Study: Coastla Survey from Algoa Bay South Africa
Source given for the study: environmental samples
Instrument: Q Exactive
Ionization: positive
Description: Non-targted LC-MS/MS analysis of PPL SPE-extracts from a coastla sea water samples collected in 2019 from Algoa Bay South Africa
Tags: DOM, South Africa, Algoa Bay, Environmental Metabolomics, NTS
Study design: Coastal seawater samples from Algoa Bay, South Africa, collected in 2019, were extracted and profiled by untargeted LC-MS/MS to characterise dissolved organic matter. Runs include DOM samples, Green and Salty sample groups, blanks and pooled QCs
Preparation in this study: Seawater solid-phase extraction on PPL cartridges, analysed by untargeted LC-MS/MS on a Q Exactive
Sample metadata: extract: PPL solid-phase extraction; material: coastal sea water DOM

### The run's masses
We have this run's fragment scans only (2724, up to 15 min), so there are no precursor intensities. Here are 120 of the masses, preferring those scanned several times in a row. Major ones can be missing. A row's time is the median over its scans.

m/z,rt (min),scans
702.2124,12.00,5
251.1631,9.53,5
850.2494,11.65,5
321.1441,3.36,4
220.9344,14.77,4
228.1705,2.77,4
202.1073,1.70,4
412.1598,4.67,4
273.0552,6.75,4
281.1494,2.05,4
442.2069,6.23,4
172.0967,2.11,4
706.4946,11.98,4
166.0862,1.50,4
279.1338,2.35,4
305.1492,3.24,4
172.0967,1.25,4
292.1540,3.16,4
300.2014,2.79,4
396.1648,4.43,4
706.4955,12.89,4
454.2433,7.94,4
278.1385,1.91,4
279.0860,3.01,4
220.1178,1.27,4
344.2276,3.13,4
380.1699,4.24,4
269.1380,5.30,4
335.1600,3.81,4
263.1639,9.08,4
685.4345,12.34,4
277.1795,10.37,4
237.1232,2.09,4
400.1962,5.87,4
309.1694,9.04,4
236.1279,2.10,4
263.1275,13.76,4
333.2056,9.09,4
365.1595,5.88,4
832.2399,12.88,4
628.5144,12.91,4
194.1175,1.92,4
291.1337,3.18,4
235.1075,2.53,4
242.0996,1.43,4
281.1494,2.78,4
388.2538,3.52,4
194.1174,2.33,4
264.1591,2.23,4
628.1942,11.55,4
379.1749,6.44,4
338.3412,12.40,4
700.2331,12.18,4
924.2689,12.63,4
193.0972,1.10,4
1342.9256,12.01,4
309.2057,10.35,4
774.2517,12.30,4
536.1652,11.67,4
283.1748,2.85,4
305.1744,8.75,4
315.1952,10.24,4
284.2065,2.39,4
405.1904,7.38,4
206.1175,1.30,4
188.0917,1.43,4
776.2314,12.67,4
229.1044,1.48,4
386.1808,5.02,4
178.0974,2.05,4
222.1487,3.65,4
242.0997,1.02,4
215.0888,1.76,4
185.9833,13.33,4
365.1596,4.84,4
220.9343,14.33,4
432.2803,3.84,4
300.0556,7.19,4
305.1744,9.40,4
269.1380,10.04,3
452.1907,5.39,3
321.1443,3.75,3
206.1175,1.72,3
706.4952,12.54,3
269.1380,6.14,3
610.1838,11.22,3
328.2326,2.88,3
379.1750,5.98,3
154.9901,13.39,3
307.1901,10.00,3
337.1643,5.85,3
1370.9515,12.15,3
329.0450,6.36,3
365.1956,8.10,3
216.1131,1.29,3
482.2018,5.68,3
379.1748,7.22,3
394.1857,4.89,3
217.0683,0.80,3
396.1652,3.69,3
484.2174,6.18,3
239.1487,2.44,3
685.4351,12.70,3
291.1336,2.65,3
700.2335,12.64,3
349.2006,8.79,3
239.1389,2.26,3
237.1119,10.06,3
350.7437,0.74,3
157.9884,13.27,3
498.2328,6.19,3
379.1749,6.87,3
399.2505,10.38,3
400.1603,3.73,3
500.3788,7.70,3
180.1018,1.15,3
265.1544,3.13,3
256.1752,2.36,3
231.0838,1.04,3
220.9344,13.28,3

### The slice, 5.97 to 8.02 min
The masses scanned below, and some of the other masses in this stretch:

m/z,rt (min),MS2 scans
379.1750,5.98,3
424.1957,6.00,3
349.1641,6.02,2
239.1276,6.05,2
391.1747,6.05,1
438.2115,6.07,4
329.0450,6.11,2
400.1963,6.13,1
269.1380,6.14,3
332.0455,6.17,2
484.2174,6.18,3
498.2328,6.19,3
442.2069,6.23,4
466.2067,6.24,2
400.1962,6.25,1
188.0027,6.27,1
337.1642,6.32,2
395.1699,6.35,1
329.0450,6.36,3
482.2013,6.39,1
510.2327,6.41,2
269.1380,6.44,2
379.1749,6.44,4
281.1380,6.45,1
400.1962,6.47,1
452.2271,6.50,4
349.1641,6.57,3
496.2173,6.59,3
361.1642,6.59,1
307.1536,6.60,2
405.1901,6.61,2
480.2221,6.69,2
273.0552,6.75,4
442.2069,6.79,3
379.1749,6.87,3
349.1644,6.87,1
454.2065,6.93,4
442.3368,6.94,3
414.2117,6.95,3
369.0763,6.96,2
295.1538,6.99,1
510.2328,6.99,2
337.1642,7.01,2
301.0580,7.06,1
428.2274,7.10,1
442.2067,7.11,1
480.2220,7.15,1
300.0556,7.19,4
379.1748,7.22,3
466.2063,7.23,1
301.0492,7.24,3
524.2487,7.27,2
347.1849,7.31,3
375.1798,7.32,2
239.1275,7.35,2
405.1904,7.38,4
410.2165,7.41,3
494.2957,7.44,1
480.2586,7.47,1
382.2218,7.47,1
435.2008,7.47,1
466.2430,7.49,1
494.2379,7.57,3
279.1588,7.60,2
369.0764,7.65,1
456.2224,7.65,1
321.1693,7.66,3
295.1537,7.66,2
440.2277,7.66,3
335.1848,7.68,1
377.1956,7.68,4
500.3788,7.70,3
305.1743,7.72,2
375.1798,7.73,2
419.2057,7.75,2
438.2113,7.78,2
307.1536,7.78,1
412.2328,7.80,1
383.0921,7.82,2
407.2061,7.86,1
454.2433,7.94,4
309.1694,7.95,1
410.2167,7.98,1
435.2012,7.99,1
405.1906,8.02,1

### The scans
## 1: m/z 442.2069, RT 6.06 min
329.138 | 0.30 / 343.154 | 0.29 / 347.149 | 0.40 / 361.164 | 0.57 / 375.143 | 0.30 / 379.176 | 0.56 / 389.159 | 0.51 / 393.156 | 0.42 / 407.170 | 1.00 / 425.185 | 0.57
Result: C21H32NO9+; most likely C21H28O9 as [M+NH4]+. No structure assigned. Estimated probability 0.95.
Peak formulas, by exact mass: 329.138: C19H21O5+; 343.154: C20H23O5+; 347.149: C19H23O6+; 361.164: C20H25O6+; 375.143: C20H23O7+; 379.176: C20H27O7+ loss of CH5NO2; 389.159: C21H25O7+ loss of 2 H2O + NH3; 407.170: C21H27O8+ loss of H2O + NH3

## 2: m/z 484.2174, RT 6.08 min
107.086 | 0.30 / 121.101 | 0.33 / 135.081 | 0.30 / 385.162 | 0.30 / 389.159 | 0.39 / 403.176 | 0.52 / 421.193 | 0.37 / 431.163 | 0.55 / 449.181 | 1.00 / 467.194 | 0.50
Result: C23H34NO10+; most likely C23H30O10 as [M+NH4]+. No structure assigned. Estimated probability 0.95.
Peak formulas, by exact mass: 107.086: C8H11+; 389.159: C21H25O7+; 403.176: C22H27O7+; 449.181: C23H29O9+ loss of H2O + NH3

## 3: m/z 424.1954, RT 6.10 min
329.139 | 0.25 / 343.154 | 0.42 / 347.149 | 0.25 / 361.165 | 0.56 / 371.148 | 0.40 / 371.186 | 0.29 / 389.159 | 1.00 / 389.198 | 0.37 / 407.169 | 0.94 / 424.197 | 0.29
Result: C21H30NO8+; most likely C21H26O8 as [M+NH4]+. No structure assigned. Estimated probability 0.94.
Peak formulas, by exact mass: 329.139: C19H21O5+; 343.154: C20H23O5+; 347.149: C19H23O6+ loss of C2H7NO2; 361.165: C20H25O6+ loss of CH5NO2; 371.148: C21H23O6+ loss of 2 H2O + NH3; 389.159: C21H25O7+ loss of H2O + NH3; 424.197: C21H30NO8+ precursor

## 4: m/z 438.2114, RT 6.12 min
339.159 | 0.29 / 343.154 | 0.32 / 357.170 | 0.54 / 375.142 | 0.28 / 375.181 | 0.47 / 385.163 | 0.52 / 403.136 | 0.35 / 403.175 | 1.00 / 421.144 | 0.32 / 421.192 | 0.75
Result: C22H32NO8+; most likely C22H28O8 as [M+NH4]+. No structure assigned. Estimated probability 0.95.
Peak formulas, by exact mass: 339.159: C21H23O4+; 343.154: C20H23O5+; 357.170: C21H25O5+; 375.181: C21H27O6+ loss of CH5NO2; 403.175: C22H27O7+ loss of H2O + NH3

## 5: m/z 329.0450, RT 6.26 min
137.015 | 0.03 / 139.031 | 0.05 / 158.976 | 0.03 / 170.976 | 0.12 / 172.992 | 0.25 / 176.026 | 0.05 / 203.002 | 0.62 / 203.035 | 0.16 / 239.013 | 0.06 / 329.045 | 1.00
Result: C14H15Cl2N2O3+; most likely C14H14Cl2N2O3 as [M+H]+. No structure assigned. Estimated probability 1.00. Likely class: Benzene and substituted derivatives.
Ranked candidates for C14H14Cl2N2O3 [M+H]+: 0.15 COCC(=O)OC(Cn1ccnc1)c1ccc(Cl)cc1Cl (in silico); 0.05 COC(=O)COC(Cn1ccnc1)c1ccc(Cl)cc1Cl (in silico); 0.80 something else
Peak formulas, by exact mass: 137.015: C8H6Cl+ loss of C6H9ClN2O3; 139.031: C8H8Cl+ loss of C6H7ClN2O3; 158.976: C7H5Cl2+ loss of C7H10N2O3; 170.976: C8H5Cl2+ loss of C6H10N2O3; 172.992: C8H7Cl2+ loss of C6H8N2O3; 176.026: C10H7ClN+ loss of C4H8ClNO3; 203.002: C9H9Cl2O+ loss of C5H6N2O2; 239.013: C11H9Cl2N2+ loss of C3H6O3; 329.045: C14H15Cl2N2O3+ precursor

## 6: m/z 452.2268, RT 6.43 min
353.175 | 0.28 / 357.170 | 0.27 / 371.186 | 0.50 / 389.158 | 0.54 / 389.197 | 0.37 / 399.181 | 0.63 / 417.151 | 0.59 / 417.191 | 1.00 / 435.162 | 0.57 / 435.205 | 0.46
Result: C23H34NO8+; most likely C23H30O8 as [M+NH4]+. No structure assigned. Estimated probability 0.98.
Peak formulas, by exact mass: 353.175: C22H25O4+; 357.170: C21H25O5+; 371.186: C22H27O5+; 399.181: C23H27O6+ loss of 2 H2O + NH3; 417.191: C23H29O7+ loss of H2O + NH3

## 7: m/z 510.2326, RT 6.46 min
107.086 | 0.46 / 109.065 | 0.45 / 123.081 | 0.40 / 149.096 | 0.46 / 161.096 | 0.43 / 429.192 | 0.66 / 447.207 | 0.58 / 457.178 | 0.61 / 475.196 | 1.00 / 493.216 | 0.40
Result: Composition C25H36NO10+; not identified further. Estimated probability 1.00.
Peak formulas, by exact mass: 107.086: C8H11+; 109.065: C7H9O+; 149.096: C10H13O+; 429.192: C24H29O7+; 475.196: C25H31O9+ loss of H2O + NH3

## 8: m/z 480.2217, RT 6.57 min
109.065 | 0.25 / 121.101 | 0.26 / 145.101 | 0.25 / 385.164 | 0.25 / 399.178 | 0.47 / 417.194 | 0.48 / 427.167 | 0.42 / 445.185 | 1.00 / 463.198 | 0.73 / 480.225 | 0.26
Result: C24H34NO9+; most likely C24H30O9 as [M+NH4]+. No structure assigned. Estimated probability 0.97.
Peak formulas, by exact mass: 109.065: C7H9O+; 385.164: C22H25O6+; 445.185: C24H29O8+ loss of H2O + NH3; 480.225: C24H34NO9+ precursor

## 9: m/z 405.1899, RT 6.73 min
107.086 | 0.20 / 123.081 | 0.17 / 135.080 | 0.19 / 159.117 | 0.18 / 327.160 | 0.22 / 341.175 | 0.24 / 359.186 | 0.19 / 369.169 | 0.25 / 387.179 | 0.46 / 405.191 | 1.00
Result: Composition C22H29O7+; not identified further. Estimated probability 1.00.
Peak formulas, by exact mass: 107.086: C8H11+; 159.117: C12H15+; 327.160: C20H23O4+ loss of C2H6O3; 341.175: C21H25O4+ loss of CH2O2 + H2O; 359.186: C21H27O5+ loss of CH2O2; 369.169: C22H25O5+ loss of 2 H2O; 387.179: C22H27O6+ loss of H2O; 405.191: C22H29O7+ precursor

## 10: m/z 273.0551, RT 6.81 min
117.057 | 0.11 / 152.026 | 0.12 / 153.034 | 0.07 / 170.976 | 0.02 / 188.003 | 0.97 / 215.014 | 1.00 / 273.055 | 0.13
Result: Tentative composition C12H15Cl2N2O+. Estimated probability 0.81.
Peak formulas, by exact mass: 117.057: C8H7N+•; 152.026: C8H7ClN+ loss of C4H8ClNO; 188.003: C8H8Cl2N+ loss of C4H7NO; 215.014: C9H9Cl2N2+ loss of C3H6O; 273.055: C12H15Cl2N2O+ precursor

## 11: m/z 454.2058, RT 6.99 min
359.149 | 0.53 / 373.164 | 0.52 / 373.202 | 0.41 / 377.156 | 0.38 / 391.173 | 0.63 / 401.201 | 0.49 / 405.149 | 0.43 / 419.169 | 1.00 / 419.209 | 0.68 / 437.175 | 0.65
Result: Composition C22H32NO9+; not identified further. Estimated probability 1.00.
Peak formulas, by exact mass: 359.149: C20H23O6+; 373.164: C21H25O6+

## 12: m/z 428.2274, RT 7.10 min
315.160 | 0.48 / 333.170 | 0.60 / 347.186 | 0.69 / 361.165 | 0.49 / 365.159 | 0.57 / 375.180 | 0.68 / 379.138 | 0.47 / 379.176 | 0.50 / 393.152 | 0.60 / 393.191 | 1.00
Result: C21H34NO8+; most likely C21H30O8 as [M+NH4]+. No structure assigned. Estimated probability 0.92.
Peak formulas, by exact mass: 315.160: C19H23O4+; 333.170: C19H25O5+; 347.186: C20H27O5+; 361.165: C20H25O6+; 365.159: C19H25O7+; 375.180: C21H27O6+ loss of 2 H2O + NH3; 393.191: C21H29O7+ loss of H2O + NH3

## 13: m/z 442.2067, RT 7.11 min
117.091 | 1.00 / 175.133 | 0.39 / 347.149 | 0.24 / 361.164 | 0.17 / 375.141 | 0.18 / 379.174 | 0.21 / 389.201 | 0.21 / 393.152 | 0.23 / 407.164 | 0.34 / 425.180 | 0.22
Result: C21H32NO9+; most likely C21H28O9 as [M+NH4]+. No structure assigned. Estimated probability 0.93.
Peak formulas, by exact mass: 117.091: C6H13O2+; 175.133: C9H19O3+; 347.149: C19H23O6+; 361.164: C20H25O6+; 379.174: C20H27O7+ loss of CH5NO2; 425.180: C21H29O9+ loss of NH3

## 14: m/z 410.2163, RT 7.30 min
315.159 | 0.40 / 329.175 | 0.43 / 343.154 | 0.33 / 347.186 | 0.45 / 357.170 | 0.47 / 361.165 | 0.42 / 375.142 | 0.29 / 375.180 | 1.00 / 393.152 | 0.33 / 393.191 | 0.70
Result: C21H32NO7+; most likely C21H28O7 as [M+NH4]+. No structure assigned. Estimated probability 0.97.
Peak formulas, by exact mass: 315.159: C19H23O4+; 329.175: C20H25O4+; 343.154: C20H23O5+; 347.186: C20H27O5+ loss of CH5NO2; 357.170: C21H25O5+ loss of 2 H2O + NH3; 361.165: C20H25O6+; 375.180: C21H27O6+ loss of H2O + NH3; 393.191: C21H29O7+ loss of NH3

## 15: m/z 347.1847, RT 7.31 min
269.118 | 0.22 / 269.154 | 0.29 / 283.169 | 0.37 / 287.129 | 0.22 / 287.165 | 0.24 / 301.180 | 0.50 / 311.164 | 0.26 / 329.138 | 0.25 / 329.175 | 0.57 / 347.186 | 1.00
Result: Composition C20H27O5+; not identified further. Estimated probability 1.00.
Peak formulas, by exact mass: 269.118: C17H17O3+; 269.154: C18H21O2+ loss of C2H6O3; 283.169: C19H23O2+ loss of CH2O2 + H2O; 287.165: C18H23O3+ loss of C2H4O2; 301.180: C19H25O3+ loss of CH2O2; 311.164: C20H23O3+ loss of 2 H2O; 329.175: C20H25O4+ loss of H2O; 347.186: C20H27O5+ precursor

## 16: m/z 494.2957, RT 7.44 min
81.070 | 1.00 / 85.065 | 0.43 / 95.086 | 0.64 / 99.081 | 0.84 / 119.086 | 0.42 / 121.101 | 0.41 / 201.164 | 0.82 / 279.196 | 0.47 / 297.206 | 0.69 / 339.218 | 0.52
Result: C23H44NO10+; most likely C23H40O10 as [M+NH4]+. No structure assigned. Estimated probability 0.93.
Peak formulas, by exact mass: 81.070: C6H9+; 85.065: C5H9O+; 95.086: C7H11+; 99.081: C6H11O+; 119.086: C9H11+; 201.164: C15H21+; 297.206: C17H29O4+ loss of C6H15NO6

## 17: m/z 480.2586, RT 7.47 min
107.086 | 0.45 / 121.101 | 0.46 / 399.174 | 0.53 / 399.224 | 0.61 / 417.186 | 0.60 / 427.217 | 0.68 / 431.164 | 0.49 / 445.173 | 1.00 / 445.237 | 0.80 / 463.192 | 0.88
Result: C25H38NO8+; most likely C25H34O8 as [M+NH4]+. No structure assigned. Estimated probability 0.95.
Peak formulas, by exact mass: 107.086: C8H11+

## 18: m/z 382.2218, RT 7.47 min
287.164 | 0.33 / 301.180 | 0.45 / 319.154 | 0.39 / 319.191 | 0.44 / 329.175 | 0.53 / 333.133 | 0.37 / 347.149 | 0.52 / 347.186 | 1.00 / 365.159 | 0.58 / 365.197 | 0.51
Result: C20H32NO6+; most likely C20H28O6 as [M+NH4]+. No structure assigned. Estimated probability 0.99.
Peak formulas, by exact mass: 287.164: C18H23O3+; 301.180: C19H25O3+; 319.154: C18H23O5+; 319.191: C19H27O4+ loss of CH5NO2; 329.175: C20H25O4+ loss of 2 H2O + NH3; 347.186: C20H27O5+ loss of H2O + NH3; 365.197: C20H29O6+ loss of NH3

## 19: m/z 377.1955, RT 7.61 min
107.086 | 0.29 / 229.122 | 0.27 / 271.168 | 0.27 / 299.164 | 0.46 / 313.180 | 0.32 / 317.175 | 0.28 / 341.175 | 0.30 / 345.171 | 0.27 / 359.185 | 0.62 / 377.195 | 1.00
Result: Composition C21H29O6+; not identified further. Estimated probability 1.00.
Peak formulas, by exact mass: 107.086: C8H11+; 229.122: C15H17O2+ loss of C6H12O4; 299.164: C19H23O3+ loss of C2H6O3; 313.180: C20H25O3+ loss of CH2O2 + H2O; 317.175: C19H25O4+ loss of C2H4O2; 341.175: C21H25O4+ loss of 2 H2O; 345.171: C20H25O5+ loss of CH4O; 359.185: C21H27O5+ loss of H2O; 377.195: C21H29O6+ precursor

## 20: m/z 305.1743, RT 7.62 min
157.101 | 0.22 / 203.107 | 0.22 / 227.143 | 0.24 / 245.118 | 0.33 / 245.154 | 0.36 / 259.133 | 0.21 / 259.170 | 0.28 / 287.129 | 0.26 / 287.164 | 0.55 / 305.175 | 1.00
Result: Composition C18H25O4+; not identified further. Estimated probability 1.00.
Peak formulas, by exact mass: 157.101: C12H13+ loss of C6H12O4; 203.107: C13H15O2+ loss of C5H10O2; 227.143: C16H19O+ loss of C2H6O3; 245.118: C15H17O3+ loss of C3H8O; 245.154: C16H21O2+ loss of C2H4O2; 259.133: C16H19O3+ loss of C2H6O; 259.170: C17H23O2+ loss of CH2O2; 287.164: C18H23O3+ loss of H2O; 305.175: C18H25O4+ precursor

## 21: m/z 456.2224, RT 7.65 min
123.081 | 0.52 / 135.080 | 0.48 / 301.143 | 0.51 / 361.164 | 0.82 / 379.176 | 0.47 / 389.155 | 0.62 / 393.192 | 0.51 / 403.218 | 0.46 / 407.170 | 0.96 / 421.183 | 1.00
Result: Composition C22H34NO9+; not identified further. Estimated probability 1.00.
Peak formulas, by exact mass: 361.164: C20H25O6+; 379.176: C20H27O7+ loss of C2H7NO2; 393.192: C21H29O7+ loss of CH5NO2; 407.170: C21H27O8+

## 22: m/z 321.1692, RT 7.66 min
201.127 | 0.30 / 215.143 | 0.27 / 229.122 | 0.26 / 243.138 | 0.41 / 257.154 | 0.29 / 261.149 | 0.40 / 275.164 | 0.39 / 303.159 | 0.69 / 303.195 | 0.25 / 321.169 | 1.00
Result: C18H25O5+; most likely C18H24O5 as [M+H]+. No structure assigned. Estimated probability 0.88.
Peak formulas, by exact mass: 201.127: C14H17O+ loss of C4H8O4; 215.143: C15H19O+ loss of C3H6O4; 229.122: C15H17O2+ loss of C3H8O3; 243.138: C16H19O2+ loss of C2H6O3; 257.154: C17H21O2+ loss of CH2O2 + H2O; 261.149: C16H21O3+ loss of C2H4O2; 275.164: C17H23O3+ loss of CH2O2; 303.159: C18H23O4+ loss of H2O; 321.169: C18H25O5+ precursor

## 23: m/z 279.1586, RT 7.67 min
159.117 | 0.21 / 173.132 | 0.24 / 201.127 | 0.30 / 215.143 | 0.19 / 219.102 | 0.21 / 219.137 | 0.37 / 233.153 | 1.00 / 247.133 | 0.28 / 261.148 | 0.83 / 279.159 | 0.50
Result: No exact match. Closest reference: parthenolide, C=C1C(=O)OC2C1CCC(C)=CCCC1(C)OC21 ([M+H]+ 249.1485), shifted by +30.0106 (+CH2O). That gives C16H22O4 ([M+H]+). The link is tentative.
Peak formulas, by exact mass: 159.117: C12H15+ loss of C4H8O4; 201.127: C14H17O+ loss of C2H6O3; 215.143: C15H19O+ loss of CH2O2 + H2O; 219.102: C13H15O3+ loss of C3H8O; 219.137: C14H19O2+ loss of C2H4O2; 233.153: C15H21O2+ loss of CH2O2; 261.148: C16H21O3+ loss of H2O; 279.159: C16H23O4+ precursor

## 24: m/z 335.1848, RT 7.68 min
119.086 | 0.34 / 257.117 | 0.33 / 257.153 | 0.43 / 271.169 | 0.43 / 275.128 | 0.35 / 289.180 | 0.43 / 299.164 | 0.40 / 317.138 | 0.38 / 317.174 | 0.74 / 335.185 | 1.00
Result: Composition C19H27O5+; not identified further. Estimated probability 1.00.
Peak formulas, by exact mass: 119.086: C9H11+; 257.117: C16H17O3+; 257.153: C17H21O2+ loss of C2H6O3; 271.169: C18H23O2+ loss of CH2O2 + H2O; 275.128: C16H19O4+ loss of C3H8O; 289.180: C18H25O3+ loss of CH2O2; 299.164: C19H23O3+ loss of 2 H2O; 317.174: C19H25O4+ loss of H2O; 335.185: C19H27O5+ precursor

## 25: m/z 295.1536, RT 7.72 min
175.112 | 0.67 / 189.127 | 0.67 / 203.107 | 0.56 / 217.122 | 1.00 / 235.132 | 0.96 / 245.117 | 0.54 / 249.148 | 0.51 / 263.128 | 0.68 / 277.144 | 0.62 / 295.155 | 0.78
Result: C16H23O5+; most likely C16H22O5 as [M+H]+. No structure assigned. Estimated probability 0.83.
Peak formulas, by exact mass: 175.112: C12H15O+ loss of C4H8O4; 189.127: C13H17O+ loss of C3H6O4; 203.107: C13H15O2+ loss of C3H8O3; 217.122: C14H17O2+ loss of C2H6O3; 235.132: C14H19O3+ loss of C2H4O2; 245.117: C15H17O3+; 249.148: C15H21O3+ loss of CH2O2; 263.128: C15H19O4+ loss of CH4O; 277.144: C16H21O4+ loss of H2O; 295.155: C16H23O5+ precursor

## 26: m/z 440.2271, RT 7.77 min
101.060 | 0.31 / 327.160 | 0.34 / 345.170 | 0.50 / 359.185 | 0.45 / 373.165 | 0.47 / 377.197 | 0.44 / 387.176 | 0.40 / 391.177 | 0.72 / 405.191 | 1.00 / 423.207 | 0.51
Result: Composition C22H34NO8+; not identified further. Estimated probability 1.00.
Peak formulas, by exact mass: 101.060: C5H9O2+; 327.160: C20H23O4+; 345.170: C20H25O5+; 359.185: C21H27O5+; 373.165: C21H25O6+; 377.197: C21H29O6+ loss of CH5NO2; 405.191: C22H29O7+ loss of H2O + NH3

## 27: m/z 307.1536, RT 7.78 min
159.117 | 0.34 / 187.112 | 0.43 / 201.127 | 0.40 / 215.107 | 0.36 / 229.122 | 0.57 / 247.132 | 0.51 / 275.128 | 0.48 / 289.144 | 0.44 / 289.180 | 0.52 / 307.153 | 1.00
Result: Composition C17H23O5+; not identified further. Estimated probability 1.00.
Peak formulas, by exact mass: 159.117: C12H15+ loss of C5H8O5; 187.112: C13H15O+ loss of C4H8O4; 201.127: C14H17O+ loss of C3H6O4; 215.107: C14H15O2+ loss of C3H8O3; 229.122: C15H17O2+ loss of C2H6O3; 275.128: C16H19O4+ loss of CH4O; 289.144: C17H21O4+ loss of H2O; 307.153: C17H23O5+ precursor

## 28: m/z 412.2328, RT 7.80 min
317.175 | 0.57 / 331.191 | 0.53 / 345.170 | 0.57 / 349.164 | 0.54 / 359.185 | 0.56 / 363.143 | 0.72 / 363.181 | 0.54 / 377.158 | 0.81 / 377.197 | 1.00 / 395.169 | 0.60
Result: C21H34NO7+; most likely C21H30O7 as [M+NH4]+. No structure assigned. Estimated probability 0.95.
Peak formulas, by exact mass: 317.175: C19H25O4+; 331.191: C20H27O4+; 345.170: C20H25O5+; 349.164: C19H25O6+; 359.185: C21H27O5+ loss of 2 H2O + NH3; 363.181: C20H27O6+; 377.197: C21H29O6+ loss of H2O + NH3

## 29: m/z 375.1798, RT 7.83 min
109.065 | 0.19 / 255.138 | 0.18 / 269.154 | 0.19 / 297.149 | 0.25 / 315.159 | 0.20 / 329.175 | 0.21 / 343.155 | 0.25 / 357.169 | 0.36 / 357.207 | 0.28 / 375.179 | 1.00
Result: Composition C21H27O6+; not identified further. Estimated probability 1.00. Likely class: Prenol lipids.
Ranked candidates for C21H26O6 [M+H]+: 0.12 2-Desmethylquassin, COC1=C(C)C2CC(=O)OC3CC4C(C)C=C(O)C(=O)C4(C)C(C1=O)C32C; 0.06 COC1=CC(C)C2CC3OC(=O)CC4C(C)=C(O)C(=O)C(C2(C)C1=O)C34C; 0.82 something else
Peak formulas, by exact mass: 109.065: C7H9O+; 255.138: C17H19O2+ loss of C4H8O4; 269.154: C18H21O2+ loss of C3H6O4; 297.149: C19H21O3+ loss of C2H6O3; 315.159: C19H23O4+ loss of C2H4O2; 329.175: C20H25O4+ loss of CH2O2; 343.155: C20H23O5+ loss of CH4O; 357.169: C21H25O5+ loss of H2O; 375.179: C21H27O6+ precursor

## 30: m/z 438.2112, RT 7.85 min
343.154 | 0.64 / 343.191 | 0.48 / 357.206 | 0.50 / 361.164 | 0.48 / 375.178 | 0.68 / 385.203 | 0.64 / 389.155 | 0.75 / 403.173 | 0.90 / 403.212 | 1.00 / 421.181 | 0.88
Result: C22H32NO8+; most likely C22H28O8 as [M+NH4]+. No structure assigned. Estimated probability 0.94.
Peak formulas, by exact mass: 343.154: C20H23O5+; 343.191: C21H27O4+ loss of CH5NO4; 361.164: C20H25O6+ loss of C2H7NO2

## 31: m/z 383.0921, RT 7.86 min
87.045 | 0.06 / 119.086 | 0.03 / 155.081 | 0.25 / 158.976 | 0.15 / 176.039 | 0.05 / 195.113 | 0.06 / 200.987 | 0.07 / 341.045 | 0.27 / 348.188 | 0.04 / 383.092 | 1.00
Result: C18H21Cl2N2O3+; most likely C18H20Cl2N2O3 as [M+H]+. No structure assigned. Estimated probability 0.90.
Peak formulas, by exact mass: 87.045: C4H7O2+; 119.086: C9H11+; 155.081: C7H11N2O2+; 158.976: C7H5Cl2+; 176.039: C11H9Cl+•; 195.113: C10H15N2O2+ loss of C8H6Cl2O; 200.987: C9H7Cl2O+ loss of C9H14N2O2; 341.045: C15H15Cl2N2O3+ loss of C3H6; 383.092: C18H21Cl2N2O3+ precursor

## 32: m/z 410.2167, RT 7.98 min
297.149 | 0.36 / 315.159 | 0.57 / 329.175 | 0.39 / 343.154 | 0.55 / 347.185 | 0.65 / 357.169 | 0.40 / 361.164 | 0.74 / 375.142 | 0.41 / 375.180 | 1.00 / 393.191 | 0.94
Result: C21H32NO7+; most likely C21H28O7 as [M+NH4]+. No structure assigned. Estimated probability 0.93.
Peak formulas, by exact mass: 297.149: C19H21O3+; 315.159: C19H23O4+; 329.175: C20H25O4+; 343.154: C20H23O5+; 347.185: C20H27O5+ loss of CH5NO2; 357.169: C21H25O5+ loss of 2 H2O + NH3; 361.164: C20H25O6+; 375.180: C21H27O6+ loss of H2O + NH3; 393.191: C21H29O7+ loss of NH3

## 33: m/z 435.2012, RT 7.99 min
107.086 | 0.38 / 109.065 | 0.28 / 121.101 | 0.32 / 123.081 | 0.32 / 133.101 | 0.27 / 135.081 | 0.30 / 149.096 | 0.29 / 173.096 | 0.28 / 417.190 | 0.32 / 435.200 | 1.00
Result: C23H31O8+; most likely C23H30O8 as [M+H]+. No structure assigned. Estimated probability 0.71.
Ranked candidates for C23H30O8 [M+H]+: 0.08 Salvinorin B methoxymethyl ether, COCOC1CC(C(=O)OC)C2(C)CCC3C(=O)OC(c4ccoc4)CC3(C)C2C1=O; 0.03 COC(=O)C1CC(OC(C)=O)C(=O)C2C1(C)CCC1C(O)OC(c3ccoc3)CC12C; 0.89 something else
Peak formulas, by exact mass: 107.086: C8H11+; 109.065: C7H9O+; 149.096: C10H13O+; 417.190: C23H29O7+ loss of H2O; 435.200: C23H31O8+ precursor

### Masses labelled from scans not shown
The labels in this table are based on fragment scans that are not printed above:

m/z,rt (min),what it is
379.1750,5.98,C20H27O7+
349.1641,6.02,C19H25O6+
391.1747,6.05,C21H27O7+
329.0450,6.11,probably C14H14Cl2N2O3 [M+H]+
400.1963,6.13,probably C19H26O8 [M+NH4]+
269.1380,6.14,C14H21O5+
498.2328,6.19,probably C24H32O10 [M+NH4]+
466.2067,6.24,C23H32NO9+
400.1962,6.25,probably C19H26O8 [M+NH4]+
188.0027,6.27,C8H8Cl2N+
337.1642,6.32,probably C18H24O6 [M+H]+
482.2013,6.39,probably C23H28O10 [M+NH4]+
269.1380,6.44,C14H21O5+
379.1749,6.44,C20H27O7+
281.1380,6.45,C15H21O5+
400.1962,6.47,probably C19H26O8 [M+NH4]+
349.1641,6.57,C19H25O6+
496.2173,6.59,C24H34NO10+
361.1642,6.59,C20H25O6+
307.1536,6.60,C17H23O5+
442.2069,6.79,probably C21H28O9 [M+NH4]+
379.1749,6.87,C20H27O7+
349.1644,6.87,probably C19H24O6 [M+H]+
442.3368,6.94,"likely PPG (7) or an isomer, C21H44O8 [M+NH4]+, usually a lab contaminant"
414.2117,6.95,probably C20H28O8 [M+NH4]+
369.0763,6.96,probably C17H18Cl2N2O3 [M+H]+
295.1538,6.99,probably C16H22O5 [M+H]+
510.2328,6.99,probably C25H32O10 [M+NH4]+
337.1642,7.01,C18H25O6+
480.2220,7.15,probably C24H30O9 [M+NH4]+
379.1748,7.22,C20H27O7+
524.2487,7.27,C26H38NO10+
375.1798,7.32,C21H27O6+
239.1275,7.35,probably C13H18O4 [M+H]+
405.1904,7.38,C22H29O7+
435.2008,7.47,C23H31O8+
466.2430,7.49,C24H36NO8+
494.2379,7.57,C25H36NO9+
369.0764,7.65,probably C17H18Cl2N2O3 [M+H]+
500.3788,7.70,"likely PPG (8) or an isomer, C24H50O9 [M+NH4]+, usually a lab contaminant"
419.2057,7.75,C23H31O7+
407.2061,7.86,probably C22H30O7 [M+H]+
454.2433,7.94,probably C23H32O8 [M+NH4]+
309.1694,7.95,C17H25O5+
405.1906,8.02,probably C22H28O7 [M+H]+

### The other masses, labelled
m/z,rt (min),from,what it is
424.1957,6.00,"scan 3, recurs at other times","probably C21H26O8 [M+NH4]+ (perhaps background, or a peak's tail)"
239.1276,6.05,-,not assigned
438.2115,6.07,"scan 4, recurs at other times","probably C22H28O8 [M+NH4]+ (perhaps background, or a peak's tail)"
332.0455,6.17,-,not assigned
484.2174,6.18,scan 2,probably C23H30O10 [M+NH4]+
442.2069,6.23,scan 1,probably C21H28O9 [M+NH4]+
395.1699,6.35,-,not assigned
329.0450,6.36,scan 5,probably C14H14Cl2N2O3 [M+H]+
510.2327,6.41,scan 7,C25H36NO10+
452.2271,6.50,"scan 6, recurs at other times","probably C23H30O8 [M+NH4]+ (perhaps background, or a peak's tail)"
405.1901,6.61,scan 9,C22H29O7+
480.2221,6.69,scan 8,probably C24H30O9 [M+NH4]+
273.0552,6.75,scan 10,tentatively C12H15Cl2N2O+
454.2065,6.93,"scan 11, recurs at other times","C22H32NO9+ (perhaps background, or a peak's tail)"
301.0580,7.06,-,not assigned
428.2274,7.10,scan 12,probably C21H30O8 [M+NH4]+
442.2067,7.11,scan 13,probably C21H28O9 [M+NH4]+
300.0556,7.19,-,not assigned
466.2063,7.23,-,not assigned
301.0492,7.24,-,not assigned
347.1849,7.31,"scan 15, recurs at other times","C20H27O5+ (perhaps background, or a peak's tail)"
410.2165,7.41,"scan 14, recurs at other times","probably C21H28O7 [M+NH4]+ (perhaps background, or a peak's tail)"
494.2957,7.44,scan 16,probably C23H40O10 [M+NH4]+
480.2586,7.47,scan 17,probably C25H34O8 [M+NH4]+
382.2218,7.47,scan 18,probably C20H28O6 [M+NH4]+
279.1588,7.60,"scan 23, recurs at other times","probably C16H22O4 [M+H]+ (perhaps background, or a peak's tail)"
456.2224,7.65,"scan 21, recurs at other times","C22H34NO9+ (perhaps background, or a peak's tail)"
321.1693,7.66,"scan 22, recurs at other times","probably C18H24O5 [M+H]+ (perhaps background, or a peak's tail)"
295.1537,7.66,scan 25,probably C16H22O5 [M+H]+
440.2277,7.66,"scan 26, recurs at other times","C22H34NO8+ (perhaps background, or a peak's tail)"
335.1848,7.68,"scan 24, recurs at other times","C19H27O5+ (perhaps background, or a peak's tail)"
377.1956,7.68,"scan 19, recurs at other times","C21H29O6+ (perhaps background, or a peak's tail)"
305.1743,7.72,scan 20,C18H25O4+
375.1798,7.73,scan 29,C21H27O6+
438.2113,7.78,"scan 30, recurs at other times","probably C22H28O8 [M+NH4]+ (perhaps background, or a peak's tail)"
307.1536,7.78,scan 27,C17H23O5+
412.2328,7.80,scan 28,probably C21H30O7 [M+NH4]+
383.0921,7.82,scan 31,probably C18H20Cl2N2O3 [M+H]+
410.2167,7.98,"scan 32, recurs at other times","probably C21H28O7 [M+NH4]+ (perhaps background, or a peak's tail)"
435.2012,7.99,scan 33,probably C23H30O8 [M+H]+